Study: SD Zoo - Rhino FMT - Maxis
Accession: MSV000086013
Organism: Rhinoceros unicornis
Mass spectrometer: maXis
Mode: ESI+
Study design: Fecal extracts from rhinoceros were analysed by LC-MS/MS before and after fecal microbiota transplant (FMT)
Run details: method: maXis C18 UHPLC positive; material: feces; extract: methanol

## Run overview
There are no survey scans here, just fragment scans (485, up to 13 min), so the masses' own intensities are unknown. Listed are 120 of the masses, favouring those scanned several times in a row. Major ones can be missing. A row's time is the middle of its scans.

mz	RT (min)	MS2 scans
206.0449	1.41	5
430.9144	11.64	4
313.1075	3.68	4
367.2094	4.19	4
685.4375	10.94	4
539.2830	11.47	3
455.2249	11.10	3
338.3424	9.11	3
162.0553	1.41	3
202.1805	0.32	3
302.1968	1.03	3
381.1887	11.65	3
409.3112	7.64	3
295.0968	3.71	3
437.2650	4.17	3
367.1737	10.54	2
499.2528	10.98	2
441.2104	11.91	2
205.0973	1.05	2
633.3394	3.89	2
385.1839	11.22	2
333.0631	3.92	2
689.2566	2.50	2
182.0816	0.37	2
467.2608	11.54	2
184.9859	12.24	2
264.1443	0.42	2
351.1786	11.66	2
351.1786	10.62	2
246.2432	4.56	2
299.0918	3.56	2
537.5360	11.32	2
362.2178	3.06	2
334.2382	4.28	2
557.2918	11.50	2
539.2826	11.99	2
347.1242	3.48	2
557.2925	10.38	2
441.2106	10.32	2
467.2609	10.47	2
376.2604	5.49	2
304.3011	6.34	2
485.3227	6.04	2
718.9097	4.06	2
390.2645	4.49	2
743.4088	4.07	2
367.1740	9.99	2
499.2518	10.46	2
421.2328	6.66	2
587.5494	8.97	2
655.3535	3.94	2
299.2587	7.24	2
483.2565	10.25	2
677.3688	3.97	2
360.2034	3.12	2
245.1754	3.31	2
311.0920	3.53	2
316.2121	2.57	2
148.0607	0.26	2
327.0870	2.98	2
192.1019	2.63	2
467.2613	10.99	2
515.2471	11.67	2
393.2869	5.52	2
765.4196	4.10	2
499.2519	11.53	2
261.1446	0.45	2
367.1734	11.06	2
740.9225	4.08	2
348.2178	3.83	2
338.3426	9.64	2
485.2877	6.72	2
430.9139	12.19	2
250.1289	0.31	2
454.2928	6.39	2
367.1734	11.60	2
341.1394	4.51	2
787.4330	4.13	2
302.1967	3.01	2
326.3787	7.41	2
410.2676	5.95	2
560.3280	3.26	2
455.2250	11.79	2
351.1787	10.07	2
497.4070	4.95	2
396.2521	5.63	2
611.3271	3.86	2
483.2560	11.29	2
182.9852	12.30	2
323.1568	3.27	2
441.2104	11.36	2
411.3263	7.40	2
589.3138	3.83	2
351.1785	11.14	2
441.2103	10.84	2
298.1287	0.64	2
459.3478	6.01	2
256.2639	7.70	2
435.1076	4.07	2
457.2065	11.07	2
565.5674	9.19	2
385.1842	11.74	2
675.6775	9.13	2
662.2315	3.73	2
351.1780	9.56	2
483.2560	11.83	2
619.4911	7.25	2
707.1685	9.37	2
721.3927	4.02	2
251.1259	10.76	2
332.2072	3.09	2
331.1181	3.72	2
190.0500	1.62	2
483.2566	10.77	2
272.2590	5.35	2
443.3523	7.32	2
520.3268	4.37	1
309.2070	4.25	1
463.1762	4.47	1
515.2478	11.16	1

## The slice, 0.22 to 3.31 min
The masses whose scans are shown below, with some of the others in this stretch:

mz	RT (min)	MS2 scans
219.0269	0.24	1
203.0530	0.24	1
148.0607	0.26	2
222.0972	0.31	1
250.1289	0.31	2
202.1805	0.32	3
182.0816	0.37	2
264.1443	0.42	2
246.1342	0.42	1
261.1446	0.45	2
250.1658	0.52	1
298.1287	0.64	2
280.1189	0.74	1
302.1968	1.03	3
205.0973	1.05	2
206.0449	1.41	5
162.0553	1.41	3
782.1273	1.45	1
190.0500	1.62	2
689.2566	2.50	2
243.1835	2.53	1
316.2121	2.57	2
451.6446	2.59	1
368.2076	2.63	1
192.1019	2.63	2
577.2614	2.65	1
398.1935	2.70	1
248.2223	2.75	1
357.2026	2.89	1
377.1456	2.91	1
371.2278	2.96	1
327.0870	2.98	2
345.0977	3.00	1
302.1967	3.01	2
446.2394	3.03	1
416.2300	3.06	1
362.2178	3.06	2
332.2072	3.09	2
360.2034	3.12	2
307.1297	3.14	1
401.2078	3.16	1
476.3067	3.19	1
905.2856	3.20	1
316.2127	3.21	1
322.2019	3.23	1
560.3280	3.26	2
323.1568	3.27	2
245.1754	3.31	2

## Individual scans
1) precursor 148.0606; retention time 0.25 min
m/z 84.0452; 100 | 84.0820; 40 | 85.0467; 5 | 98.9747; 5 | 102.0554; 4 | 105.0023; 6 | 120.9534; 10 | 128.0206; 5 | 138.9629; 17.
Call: C5H10NO4+; most likely C5H9NO4 as [M+H]+. No structure assigned. This scan alone may not settle the call. Confidence 0.82.
Ranked candidates for C5H9NO4 [M+H]+:
glutamic acid, NC(CCC(=O)O)C(=O)O, p=44%
4-Hydroxyglutamate semialdehyde, NC(CC(O)C=O)C(=O)O, p=9%
other, p=47%
Fragment ions:
m/z 84.0452 C4H6NO+ (CH2O2 + H2O lost)
m/z 102.0554 C4H8NO2+ (CH2O2 lost)

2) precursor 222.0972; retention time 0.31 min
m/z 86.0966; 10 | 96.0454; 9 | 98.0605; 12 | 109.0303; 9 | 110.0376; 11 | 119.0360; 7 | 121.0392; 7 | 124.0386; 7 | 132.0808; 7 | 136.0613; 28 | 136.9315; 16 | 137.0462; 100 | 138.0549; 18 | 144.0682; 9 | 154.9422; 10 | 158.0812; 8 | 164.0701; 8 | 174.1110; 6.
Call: Ion formula probably C8H16NO6+.

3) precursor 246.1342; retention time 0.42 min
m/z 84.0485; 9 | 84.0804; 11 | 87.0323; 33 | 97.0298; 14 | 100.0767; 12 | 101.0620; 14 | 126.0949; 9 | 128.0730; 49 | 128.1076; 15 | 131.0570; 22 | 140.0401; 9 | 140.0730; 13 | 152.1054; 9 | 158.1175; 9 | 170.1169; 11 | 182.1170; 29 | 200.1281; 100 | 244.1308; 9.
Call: C11H20NO5+; most likely C11H19NO5 as [M+H]+. No structure assigned. Confidence 0.76.
Fragment ions:
m/z 84.0804 C5H10N+ (C6H10O5 lost)
m/z 97.0298 C5H5O2+ (C6H15NO3 lost)
m/z 100.0767 C5H10NO+ (C6H10O4 lost)
m/z 128.1076 C7H14NO+ (C4H6O4 lost)
m/z 158.1175 C8H16NO2+ (C3H4O3 lost)
m/z 170.1169 C9H16NO2+ (C2H4O3 lost)
m/z 182.1170 C10H16NO2+ (CH2O2 + H2O lost)
m/z 200.1281 C10H18NO3+ (CH2O2 lost)

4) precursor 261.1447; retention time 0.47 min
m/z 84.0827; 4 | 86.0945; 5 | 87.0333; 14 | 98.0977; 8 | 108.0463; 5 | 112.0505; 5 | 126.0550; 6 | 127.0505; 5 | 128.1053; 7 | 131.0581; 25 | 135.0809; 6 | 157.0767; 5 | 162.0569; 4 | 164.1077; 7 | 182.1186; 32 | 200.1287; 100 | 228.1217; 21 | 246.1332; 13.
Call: Ion formula probably C11H21N2O5+. Confidence 0.86.
Fragment ions:
m/z 98.0977 C6H12N+ (C5H9NO5 lost)
m/z 126.0550 C6H8NO2+ (C5H13NO3 lost)
m/z 127.0505 C5H7N2O2+ (C6H14O3 lost)
m/z 135.0809 C9H11O+
m/z 157.0767 C10H9N2+
m/z 164.1077 C10H14NO+
m/z 182.1186 C10H16NO2+ (CH5NO3 lost)
m/z 200.1287 C10H18NO3+ (CH3NO2 lost)

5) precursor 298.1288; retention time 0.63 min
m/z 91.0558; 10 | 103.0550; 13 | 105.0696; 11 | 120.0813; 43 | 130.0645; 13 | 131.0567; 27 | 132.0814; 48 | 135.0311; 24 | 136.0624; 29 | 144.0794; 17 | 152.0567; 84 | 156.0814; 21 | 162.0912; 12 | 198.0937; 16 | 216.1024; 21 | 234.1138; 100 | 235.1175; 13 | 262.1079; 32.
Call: C14H20NO6+; most likely C14H19NO6 as [M+H]+. No structure assigned. Confidence 0.92. Class: Carboxylic acids and derivatives. This scan alone may not settle the call.
Ranked candidates for C14H19NO6 [M+H]+:
O=C(O)C(Cc1ccccc1)NCC1(O)OCC(O)C1O, p=25%
O=CC(NC(Cc1ccccc1)C(=O)O)C(O)C(O)CO (in silico), p=5%
other, p=70%
Fragment ions:
m/z 103.0550 C8H7+ (C6H13NO6 lost)
m/z 105.0696 C8H9+ (C6H11NO6 lost)
m/z 120.0813 C8H10N+ (C6H10O6 lost)
m/z 130.0645 C9H8N+ (C5H12O6 lost)
m/z 132.0814 C9H10N+ (C5H10O6 lost)
m/z 135.0311 C7H5NO2+•
m/z 152.0567 C4H10NO5+ (C10H10O lost)
m/z 156.0814 C11H10N+
m/z 162.0912 C10H12NO+ (C4H8O5 lost)
m/z 216.1024 C13H14NO2+
m/z 234.1138 C13H16NO3+ (CH2O2 + H2O lost)
m/z 262.1079 C14H16NO4+ (2 H2O lost)

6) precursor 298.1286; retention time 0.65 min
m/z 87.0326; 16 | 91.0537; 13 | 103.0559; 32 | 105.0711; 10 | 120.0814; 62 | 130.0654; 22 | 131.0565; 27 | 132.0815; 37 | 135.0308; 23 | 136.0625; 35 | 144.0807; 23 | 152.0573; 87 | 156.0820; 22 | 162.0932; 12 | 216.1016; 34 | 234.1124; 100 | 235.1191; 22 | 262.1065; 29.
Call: C14H20NO6+; most likely C14H19NO6 as [M+H]+. No structure assigned. Confidence 0.89. Class: Carboxylic acids and derivatives. This scan alone may not settle the call.
Ranked candidates for C14H19NO6 [M+H]+:
O=C(O)C(Cc1ccccc1)NCC1(O)OCC(O)C1O, p=23%
O=CC(NC(Cc1ccccc1)C(=O)O)C(O)C(O)CO (in silico), p=4%
other, p=73%
Fragment ions:
m/z 91.0537 C7H7+
m/z 105.0711 C8H9+ (C6H11NO6 lost)
m/z 120.0814 C8H10N+ (C6H10O6 lost)
m/z 130.0654 C9H8N+ (C5H12O6 lost)
m/z 132.0815 C9H10N+ (C5H10O6 lost)
m/z 144.0807 C10H10N+ (C4H10O6 lost)
m/z 156.0820 C11H10N+
m/z 216.1016 C13H14NO2+
m/z 234.1124 C13H16NO3+ (CH2O2 + H2O lost)
m/z 262.1065 C14H16NO4+ (2 H2O lost)

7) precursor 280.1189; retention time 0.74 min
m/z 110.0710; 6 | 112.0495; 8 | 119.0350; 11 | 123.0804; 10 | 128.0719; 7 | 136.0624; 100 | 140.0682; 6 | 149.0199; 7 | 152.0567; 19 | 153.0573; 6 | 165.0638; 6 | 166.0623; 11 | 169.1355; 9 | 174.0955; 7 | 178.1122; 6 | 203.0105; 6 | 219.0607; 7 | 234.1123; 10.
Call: Low-mass fragments fit 128.0719 C6H10NO2+, 110.0710 C5H8N3+.

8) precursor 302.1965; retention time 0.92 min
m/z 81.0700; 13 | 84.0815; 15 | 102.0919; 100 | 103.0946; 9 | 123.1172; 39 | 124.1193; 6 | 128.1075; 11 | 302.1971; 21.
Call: Tentatively CC1(C)CC(OC(=O)CCC(=O)O)CC(C)(C)N1CCO (C15H27NO5, [M+H]+). Confidence 0.65.
Ranked candidates for C15H27NO5 [M+H]+:
CC1(C)CC(OC(=O)CCC(=O)O)CC(C)(C)N1CCO, p=65%
CC1(C)CC(O)CC(C)(C)N1CCOC(=O)CCC(=O)O, p=5%
CCON1C(C)(C)CC(OC(=O)CCC(=O)O)CC1(C)C, p=4%
CC(O)N1C(C)(C)CC(OC(=O)CCC(=O)O)CC1(C)C, p=3%
other, p=23%
Fragment ions:
m/z 81.0700 C6H9+
m/z 84.0815 C5H10N+
m/z 102.0919 C5H12NO+
m/z 123.1172 C9H15+ (C6H13NO5 lost)
m/z 128.1075 C7H14NO+ (C8H14O4 lost)
m/z 302.1971 C15H28NO5+ precursor

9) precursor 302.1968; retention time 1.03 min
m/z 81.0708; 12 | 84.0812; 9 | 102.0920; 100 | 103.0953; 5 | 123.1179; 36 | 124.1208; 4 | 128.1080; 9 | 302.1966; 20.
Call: Tentatively CC1(C)CC(OC(=O)CCC(=O)O)CC(C)(C)N1CCO (C15H27NO5, [M+H]+). Confidence 0.66.
Ranked candidates for C15H27NO5 [M+H]+:
CC1(C)CC(OC(=O)CCC(=O)O)CC(C)(C)N1CCO, p=66%
CC1(C)CC(O)CC(C)(C)N1CCOC(=O)CCC(=O)O, p=5%
CCON1C(C)(C)CC(OC(=O)CCC(=O)O)CC1(C)C, p=4%
CC(O)N1C(C)(C)CC(OC(=O)CCC(=O)O)CC1(C)C, p=3%
other, p=22%
Fragment ions:
m/z 81.0708 C6H9+
m/z 84.0812 C5H10N+
m/z 102.0920 C5H12NO+
m/z 123.1179 C9H15+ (C6H13NO5 lost)
m/z 128.1080 C7H14NO+ (C8H14O4 lost)
m/z 302.1966 C15H28NO5+ precursor

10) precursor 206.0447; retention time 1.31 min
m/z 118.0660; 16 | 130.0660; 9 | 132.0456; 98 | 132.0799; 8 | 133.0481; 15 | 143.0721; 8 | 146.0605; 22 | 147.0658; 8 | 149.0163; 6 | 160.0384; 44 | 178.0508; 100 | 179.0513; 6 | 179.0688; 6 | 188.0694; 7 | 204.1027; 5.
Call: Precursor loses CO to 178.0508, CH2O2 to 160.0384, C2H2O3 to 132.0456. Low-mass fragments fit 130.0660 C9H8N+, 118.0660 C8H8N+.

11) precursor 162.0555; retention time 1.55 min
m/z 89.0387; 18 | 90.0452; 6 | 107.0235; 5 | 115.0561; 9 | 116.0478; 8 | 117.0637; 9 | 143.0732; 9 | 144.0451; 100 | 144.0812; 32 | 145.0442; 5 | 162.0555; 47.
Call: C9H8NO2+; most likely C9H7NO2 as [M+H]+. No structure assigned. This scan alone may not settle the call. Confidence 0.86.
Ranked candidates for C9H7NO2 [M+H]+:
2,8-Quinolinediol, O=c1ccc2cccc(O)c2[nH]1, p=6%
quinoline-2,6-diol, Oc1ccc2nc(O)ccc2c1, p=6%
2,4-Quinolinediol, Oc1cc(O)c2ccccc2n1, p=5%
1,5-isoquinolinediol, O=c1[nH]ccc2c(O)cccc12, p=4%
7-hydroxy-1H-quinolin-2-one, O=c1ccc2ccc(O)cc2[nH]1, p=3%
other, p=76%
Fragment ions:
m/z 89.0387 C7H5+ (C2H3NO2 lost)
m/z 144.0451 C9H6NO+ (H2O lost)
m/z 162.0555 C9H8NO2+ precursor

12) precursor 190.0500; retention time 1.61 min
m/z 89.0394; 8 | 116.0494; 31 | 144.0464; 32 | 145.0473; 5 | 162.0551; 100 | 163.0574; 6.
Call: Likely Kynurenic acid, O=C(O)c1cc(=O)c2ccccc2[nH]1 (C10H7NO3, [M+H]+). Confidence 0.71.
Ranked candidates for C10H7NO3 [M+H]+:
Kynurenic acid, O=C(O)c1cc(=O)c2ccccc2[nH]1, p=71%
8-hydroxy-2-quinolinecarboxylic acid, O=C(O)c1ccc2cccc(O)c2n1, p=5%
other, p=24%
Fragment ions:
m/z 89.0394 C7H5+ (C3H3NO3 lost)
m/z 116.0494 C8H6N+ (C2H2O3 lost)
m/z 162.0551 C9H8NO2+ (CO lost)

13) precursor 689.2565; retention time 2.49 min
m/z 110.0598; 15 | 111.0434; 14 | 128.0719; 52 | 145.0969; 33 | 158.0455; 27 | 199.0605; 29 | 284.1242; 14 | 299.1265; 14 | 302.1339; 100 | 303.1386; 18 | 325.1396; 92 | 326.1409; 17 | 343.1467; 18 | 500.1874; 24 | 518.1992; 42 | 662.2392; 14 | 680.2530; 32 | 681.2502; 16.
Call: Low-mass fragments fit 145.0969 C6H13N2O2+, 128.0719 C6H10NO2+.

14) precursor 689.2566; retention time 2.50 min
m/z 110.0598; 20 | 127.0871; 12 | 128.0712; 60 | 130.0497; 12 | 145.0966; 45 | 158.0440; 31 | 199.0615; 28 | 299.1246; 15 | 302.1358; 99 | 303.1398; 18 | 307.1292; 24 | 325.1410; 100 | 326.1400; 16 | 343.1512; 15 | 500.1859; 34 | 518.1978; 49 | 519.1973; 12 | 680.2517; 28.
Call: Low-mass fragments fit 145.0966 C6H13N2O2+, 130.0497 C5H8NO3+.

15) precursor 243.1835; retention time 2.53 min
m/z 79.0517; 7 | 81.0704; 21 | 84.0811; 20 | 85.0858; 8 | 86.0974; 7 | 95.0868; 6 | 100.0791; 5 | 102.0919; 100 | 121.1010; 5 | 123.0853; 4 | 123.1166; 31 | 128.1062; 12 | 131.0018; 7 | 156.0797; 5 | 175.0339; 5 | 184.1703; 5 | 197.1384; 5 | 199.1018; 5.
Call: Low-mass fragments fit 123.1166 C9H15+, 95.0868 C7H11+, 86.0974 C5H12N+, 84.0811 C5H10N+, 81.0704 C6H9+. Often a marker: 84.0811 (lysine or pipecolate immonium); isomers are possible.

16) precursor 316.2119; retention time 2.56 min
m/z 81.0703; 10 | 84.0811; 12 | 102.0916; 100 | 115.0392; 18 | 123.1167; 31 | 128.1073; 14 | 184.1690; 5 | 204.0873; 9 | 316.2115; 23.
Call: C16H30NO5+; most likely C16H29NO5 as [M+H]+. No structure assigned. Confidence 0.88.
Ranked candidates for C16H29NO5 [M+H]+:
COC(=O)CCC(=O)OCCN1C(C)(C)CC(O)CC1(C)C, p=11%
CC1(C)CC(OC(=O)CCCC(=O)O)CC(C)(C)N1CCO (in silico), p=3%
COC(=O)CCC(=O)OC1CC(C)(C)N(CCO)C(C)(C)C1 (in silico), p=3%
other, p=83%
Fragment ions:
m/z 81.0703 C6H9+
m/z 84.0811 C5H10N+
m/z 102.0916 C5H12NO+
m/z 115.0392 C5H7O3+
m/z 123.1167 C9H15+ (C7H15NO5 lost)
m/z 128.1073 C7H14NO+ (C9H16O4 lost)
m/z 184.1690 C11H22NO+ (C5H8O4 lost)
m/z 204.0873 C8H14NO5+ (C8H16 lost)
m/z 316.2115 C16H30NO5+ precursor

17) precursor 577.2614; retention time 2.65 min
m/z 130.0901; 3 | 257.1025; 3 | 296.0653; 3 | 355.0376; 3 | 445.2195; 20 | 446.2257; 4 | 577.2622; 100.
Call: Ion formula probably C28H42NaO11+. Confidence 0.51.
Fragment ions:
m/z 257.1025 C12H17O6+
m/z 445.2195 C23H34NaO7+ (C5H8O4 lost)
m/z 577.2622 C28H42NaO11+ precursor

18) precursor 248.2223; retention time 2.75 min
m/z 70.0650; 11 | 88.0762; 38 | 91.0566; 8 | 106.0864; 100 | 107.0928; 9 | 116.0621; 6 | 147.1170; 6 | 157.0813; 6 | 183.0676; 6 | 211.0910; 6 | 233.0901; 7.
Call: C13H30NO3+; most likely C13H29NO3 as [M+H]+. No structure assigned. Confidence 0.80. Class: Organonitrogen compounds.
Fragment ions:
m/z 70.0650 C4H8N+
m/z 88.0762 C4H10NO+ (C9H20O2 lost)
m/z 106.0864 C4H12NO2+ (C9H18O lost)

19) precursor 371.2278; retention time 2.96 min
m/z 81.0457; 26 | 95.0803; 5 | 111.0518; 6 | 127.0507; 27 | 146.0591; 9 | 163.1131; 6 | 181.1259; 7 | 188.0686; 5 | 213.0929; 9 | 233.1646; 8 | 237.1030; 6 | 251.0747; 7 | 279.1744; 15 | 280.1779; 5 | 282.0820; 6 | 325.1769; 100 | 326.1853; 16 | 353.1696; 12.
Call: Low-mass fragments fit 163.1131 C11H15O+, 81.0457 C4H5N2+.

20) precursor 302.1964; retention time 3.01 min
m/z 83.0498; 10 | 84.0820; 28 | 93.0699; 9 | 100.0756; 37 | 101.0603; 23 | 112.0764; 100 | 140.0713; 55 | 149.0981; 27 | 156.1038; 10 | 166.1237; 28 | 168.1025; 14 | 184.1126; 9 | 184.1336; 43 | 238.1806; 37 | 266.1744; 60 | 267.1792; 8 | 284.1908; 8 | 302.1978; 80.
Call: C15H28NO5+; most likely C15H27NO5 as [M+H]+. No structure assigned. Confidence 0.88.
Fragment ions:
m/z 83.0498 C5H7O+
m/z 84.0820 C5H10N+
m/z 93.0699 C7H9+
m/z 100.0756 C5H10NO+
m/z 101.0603 C5H9O2+
m/z 112.0764 C6H10NO+ (C9H18O4 lost)
m/z 140.0713 C7H10NO2+ (C8H18O3 lost)
m/z 166.1237 C10H16NO+ (C5H12O4 lost)
m/z 168.1025 C9H14NO2+ (C6H14O3 lost)
m/z 184.1126 C13H14N+
m/z 184.1336 C10H18NO2+ (C5H10O3 lost)
m/z 238.1806 C14H24NO2+ (CH2O2 + H2O lost)
m/z 266.1744 C15H24NO3+ (2 H2O lost)
m/z 302.1978 C15H28NO5+ precursor

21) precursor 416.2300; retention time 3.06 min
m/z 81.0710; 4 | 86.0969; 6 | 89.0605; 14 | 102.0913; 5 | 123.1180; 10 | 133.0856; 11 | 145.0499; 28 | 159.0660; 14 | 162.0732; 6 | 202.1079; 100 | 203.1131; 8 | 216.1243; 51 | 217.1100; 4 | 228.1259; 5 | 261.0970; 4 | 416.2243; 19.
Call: C20H34NO8+; most likely C20H33NO8 as [M+H]+. No structure assigned. This scan alone may not settle the call. Confidence 0.84.
Fragment ions:
m/z 81.0710 C6H9+
m/z 86.0969 C5H12N+
m/z 89.0605 C4H9O2+
m/z 102.0913 C5H12NO+
m/z 123.1180 C9H15+
m/z 133.0856 C6H13O3+
m/z 145.0499 C6H9O4+
m/z 159.0660 C7H11O4+
m/z 202.1079 C9H16NO4+
m/z 216.1243 C10H18NO4+
m/z 261.0970 C11H17O7+ (C9H17NO lost)
m/z 416.2243 C20H34NO8+ precursor

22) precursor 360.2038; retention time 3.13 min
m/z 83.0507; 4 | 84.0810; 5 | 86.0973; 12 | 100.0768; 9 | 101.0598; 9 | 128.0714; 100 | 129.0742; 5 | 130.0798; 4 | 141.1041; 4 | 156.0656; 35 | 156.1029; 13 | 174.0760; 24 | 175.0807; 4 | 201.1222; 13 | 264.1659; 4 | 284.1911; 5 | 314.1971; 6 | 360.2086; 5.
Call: C17H30NO7+; most likely C17H29NO7 as [M+H]+. No structure assigned. This scan alone may not settle the call. Confidence 0.84.
Fragment ions:
m/z 84.0810 C5H10N+
m/z 86.0973 C5H12N+
m/z 100.0768 C5H10NO+
m/z 101.0598 C5H9O2+
m/z 128.0714 C6H10NO2+
m/z 156.0656 C7H10NO3+
m/z 156.1029 C8H14NO2+
m/z 174.0760 C7H12NO4+ (C10H18O3 lost)
m/z 314.1971 C16H28NO5+ (CH2O2 lost)

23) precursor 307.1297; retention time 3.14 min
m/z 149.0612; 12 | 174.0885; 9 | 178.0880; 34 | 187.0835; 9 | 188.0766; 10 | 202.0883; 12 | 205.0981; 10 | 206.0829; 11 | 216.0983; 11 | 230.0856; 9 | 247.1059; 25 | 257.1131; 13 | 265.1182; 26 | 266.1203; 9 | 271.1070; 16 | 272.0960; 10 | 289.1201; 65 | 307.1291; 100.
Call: C15H19N2O5+; most likely C15H18N2O5 as [M+H]+. No structure assigned. Confidence 0.81.
Fragment ions:
m/z 149.0612 C9H9O2+ (C6H10N2O3 lost)
m/z 178.0880 C10H12NO2+ (C5H7NO3 lost)
m/z 205.0981 C11H13N2O2+ (C4H6O3 lost)
m/z 206.0829 C11H12NO3+ (C4H7NO2 lost)
m/z 257.1131 C11H17N2O5+ (C4H2 lost)
m/z 265.1182 C13H17N2O4+ (C2H2O lost)
m/z 271.1070 C15H15N2O3+ (2 H2O lost)
m/z 289.1201 C15H17N2O4+ (H2O lost)
m/z 307.1291 C15H19N2O5+ precursor

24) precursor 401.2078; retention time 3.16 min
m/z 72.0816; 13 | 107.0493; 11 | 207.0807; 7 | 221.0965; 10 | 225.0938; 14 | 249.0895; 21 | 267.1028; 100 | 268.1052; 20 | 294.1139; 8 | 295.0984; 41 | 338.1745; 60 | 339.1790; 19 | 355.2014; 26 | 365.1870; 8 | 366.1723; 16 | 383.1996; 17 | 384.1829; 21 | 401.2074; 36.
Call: Ion formula probably C22H29N2O5+. Confidence 0.59.
Fragment ions:
m/z 72.0816 C4H10N+
m/z 107.0493 C7H7O+
m/z 207.0807 C15H11O+ (C7H18N2O4 lost)
m/z 221.0965 C16H13O+ (C6H16N2O4 lost)
m/z 267.1028 C17H15O3+ (C5H14N2O2 lost)
m/z 338.1745 C21H24NO3+ (CH5NO2 lost)
m/z 355.2014 C21H27N2O3+ (CH2O2 lost)
m/z 365.1870 C22H25N2O3+ (2 H2O lost)
m/z 366.1723 C22H24NO4+ (H2O + NH3 lost)
m/z 383.1996 C22H27N2O4+ (H2O lost)
m/z 384.1829 C22H26NO5+ (NH3 lost)
m/z 401.2074 C22H29N2O5+ precursor

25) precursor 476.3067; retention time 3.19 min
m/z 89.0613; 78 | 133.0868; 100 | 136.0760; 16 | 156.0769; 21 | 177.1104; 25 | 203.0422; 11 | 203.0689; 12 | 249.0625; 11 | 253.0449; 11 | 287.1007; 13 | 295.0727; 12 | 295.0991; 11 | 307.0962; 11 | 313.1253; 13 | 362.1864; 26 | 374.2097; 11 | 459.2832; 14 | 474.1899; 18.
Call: Likely decaethylene glycol, OCCOCCOCCOCCOCCOCCOCCOCCOCCOCCO (C20H42O11, [M+NH4]+).

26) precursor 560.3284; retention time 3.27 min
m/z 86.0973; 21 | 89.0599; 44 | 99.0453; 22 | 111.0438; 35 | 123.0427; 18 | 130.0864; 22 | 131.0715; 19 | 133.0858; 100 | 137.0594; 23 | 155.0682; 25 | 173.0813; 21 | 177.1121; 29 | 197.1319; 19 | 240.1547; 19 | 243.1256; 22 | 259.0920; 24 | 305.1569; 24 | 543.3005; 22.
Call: Ion formula probably C24H50NO13+. Confidence 0.59.
Ranked candidates for C24H46O13 [M+NH4]+:
CC(C)OC(=O)OCCOCCOCCOCCOCCOCCOCCOCCOC(=O)OC(C)C, p=8%
COCC(OC)C(OC)C(COC)OC1OCC(OC)C(OC2OCC(OC)C(OC)C2OC)C1OC, p=7%
COCC(OC)C(OC1OCC(OC)C(OC2OCC(OC)C(OC)C2OC)C1OC)C(COC)OC, p=6%
other, p=79%
Fragment ions:
m/z 86.0973 C5H12N+
m/z 89.0599 C4H9O2+
m/z 99.0453 C5H7O2+
m/z 111.0438 C6H7O2+
m/z 130.0864 C6H12NO2+
m/z 131.0715 C6H11O3+
m/z 133.0858 C6H13O3+
m/z 137.0594 C8H9O2+
m/z 173.0813 C8H13O4+
m/z 177.1121 C8H17O4+
m/z 197.1319 C15H17+
m/z 243.1256 C15H17NO2+•
m/z 543.3005 C24H47O13+ (NH3 lost)

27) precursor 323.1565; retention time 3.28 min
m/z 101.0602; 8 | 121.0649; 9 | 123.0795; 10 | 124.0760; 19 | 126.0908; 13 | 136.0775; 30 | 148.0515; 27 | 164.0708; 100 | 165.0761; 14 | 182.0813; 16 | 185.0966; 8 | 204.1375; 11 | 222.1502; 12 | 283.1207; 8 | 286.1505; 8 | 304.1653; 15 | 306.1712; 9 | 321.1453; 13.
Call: No confident match or formula.

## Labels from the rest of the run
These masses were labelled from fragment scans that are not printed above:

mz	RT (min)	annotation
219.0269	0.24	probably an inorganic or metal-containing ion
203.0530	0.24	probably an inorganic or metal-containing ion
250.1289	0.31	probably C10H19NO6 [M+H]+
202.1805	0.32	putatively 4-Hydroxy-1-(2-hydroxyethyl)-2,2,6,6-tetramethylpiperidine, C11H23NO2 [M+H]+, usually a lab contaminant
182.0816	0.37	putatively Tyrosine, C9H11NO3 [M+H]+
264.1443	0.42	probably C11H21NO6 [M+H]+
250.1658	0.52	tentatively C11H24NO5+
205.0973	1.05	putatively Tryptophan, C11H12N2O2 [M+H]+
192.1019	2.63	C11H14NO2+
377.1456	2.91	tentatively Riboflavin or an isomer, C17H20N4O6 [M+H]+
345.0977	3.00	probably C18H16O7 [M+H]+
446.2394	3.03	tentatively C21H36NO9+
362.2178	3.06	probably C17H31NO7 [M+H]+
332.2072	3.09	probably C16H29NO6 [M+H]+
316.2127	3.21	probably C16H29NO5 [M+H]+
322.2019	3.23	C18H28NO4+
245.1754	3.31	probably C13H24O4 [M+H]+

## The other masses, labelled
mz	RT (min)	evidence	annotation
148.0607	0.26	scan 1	probably C5H9NO4 [M+H]+
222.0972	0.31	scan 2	tentatively C8H16NO6+
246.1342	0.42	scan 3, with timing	probably [M+H-H2O]+ of the molecule that gives 264.1443 (C11H21NO6)
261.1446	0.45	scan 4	tentatively C11H21N2O5+
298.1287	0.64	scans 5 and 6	probably C14H19NO6 [M+H]+
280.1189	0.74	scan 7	not assigned
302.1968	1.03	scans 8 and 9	tentatively CC1(C)CC(OC(=O)CCC(=O)O)CC(C)(C)N1CCO, C15H27NO5 [M+H]+, usually a lab contaminant
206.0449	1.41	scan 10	not assigned
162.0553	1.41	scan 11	probably C9H7NO2 [M+H]+
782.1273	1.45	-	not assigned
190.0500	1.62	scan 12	likely Kynurenic acid, C10H7NO3 [M+H]+
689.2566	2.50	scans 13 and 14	not assigned
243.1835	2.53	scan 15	not assigned
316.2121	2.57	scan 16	probably C16H29NO5 [M+H]+
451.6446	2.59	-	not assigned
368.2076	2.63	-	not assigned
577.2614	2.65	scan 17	tentatively C28H42NaO11+
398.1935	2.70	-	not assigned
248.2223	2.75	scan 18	probably C13H29NO3 [M+H]+
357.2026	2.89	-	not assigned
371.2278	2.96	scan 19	not assigned
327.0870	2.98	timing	probably [M+H-H2O]+ of the molecule that gives 345.0977 (C18H16O7)
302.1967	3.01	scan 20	probably C15H27NO5 [M+H]+
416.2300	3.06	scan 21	probably C20H33NO8 [M+H]+
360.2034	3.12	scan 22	probably C17H29NO7 [M+H]+
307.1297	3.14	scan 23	probably C15H18N2O5 [M+H]+
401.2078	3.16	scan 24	tentatively C22H29N2O5+
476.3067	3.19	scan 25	likely decaethylene glycol, C20H42O11 [M+NH4]+, usually a lab contaminant
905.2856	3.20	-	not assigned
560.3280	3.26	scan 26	tentatively C24H50NO13+
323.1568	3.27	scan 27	not assigned

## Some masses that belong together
- At 0.42 min, 2 masses probably come from one molecule, C11H21NO6: 264.1443 [M+H]+ and 246.1342 [M+H-H2O]+.
- At 3.00 min, 2 masses probably come from one molecule, C18H16O7: 345.0977 [M+H]+ and 327.0870 [M+H-H2O]+.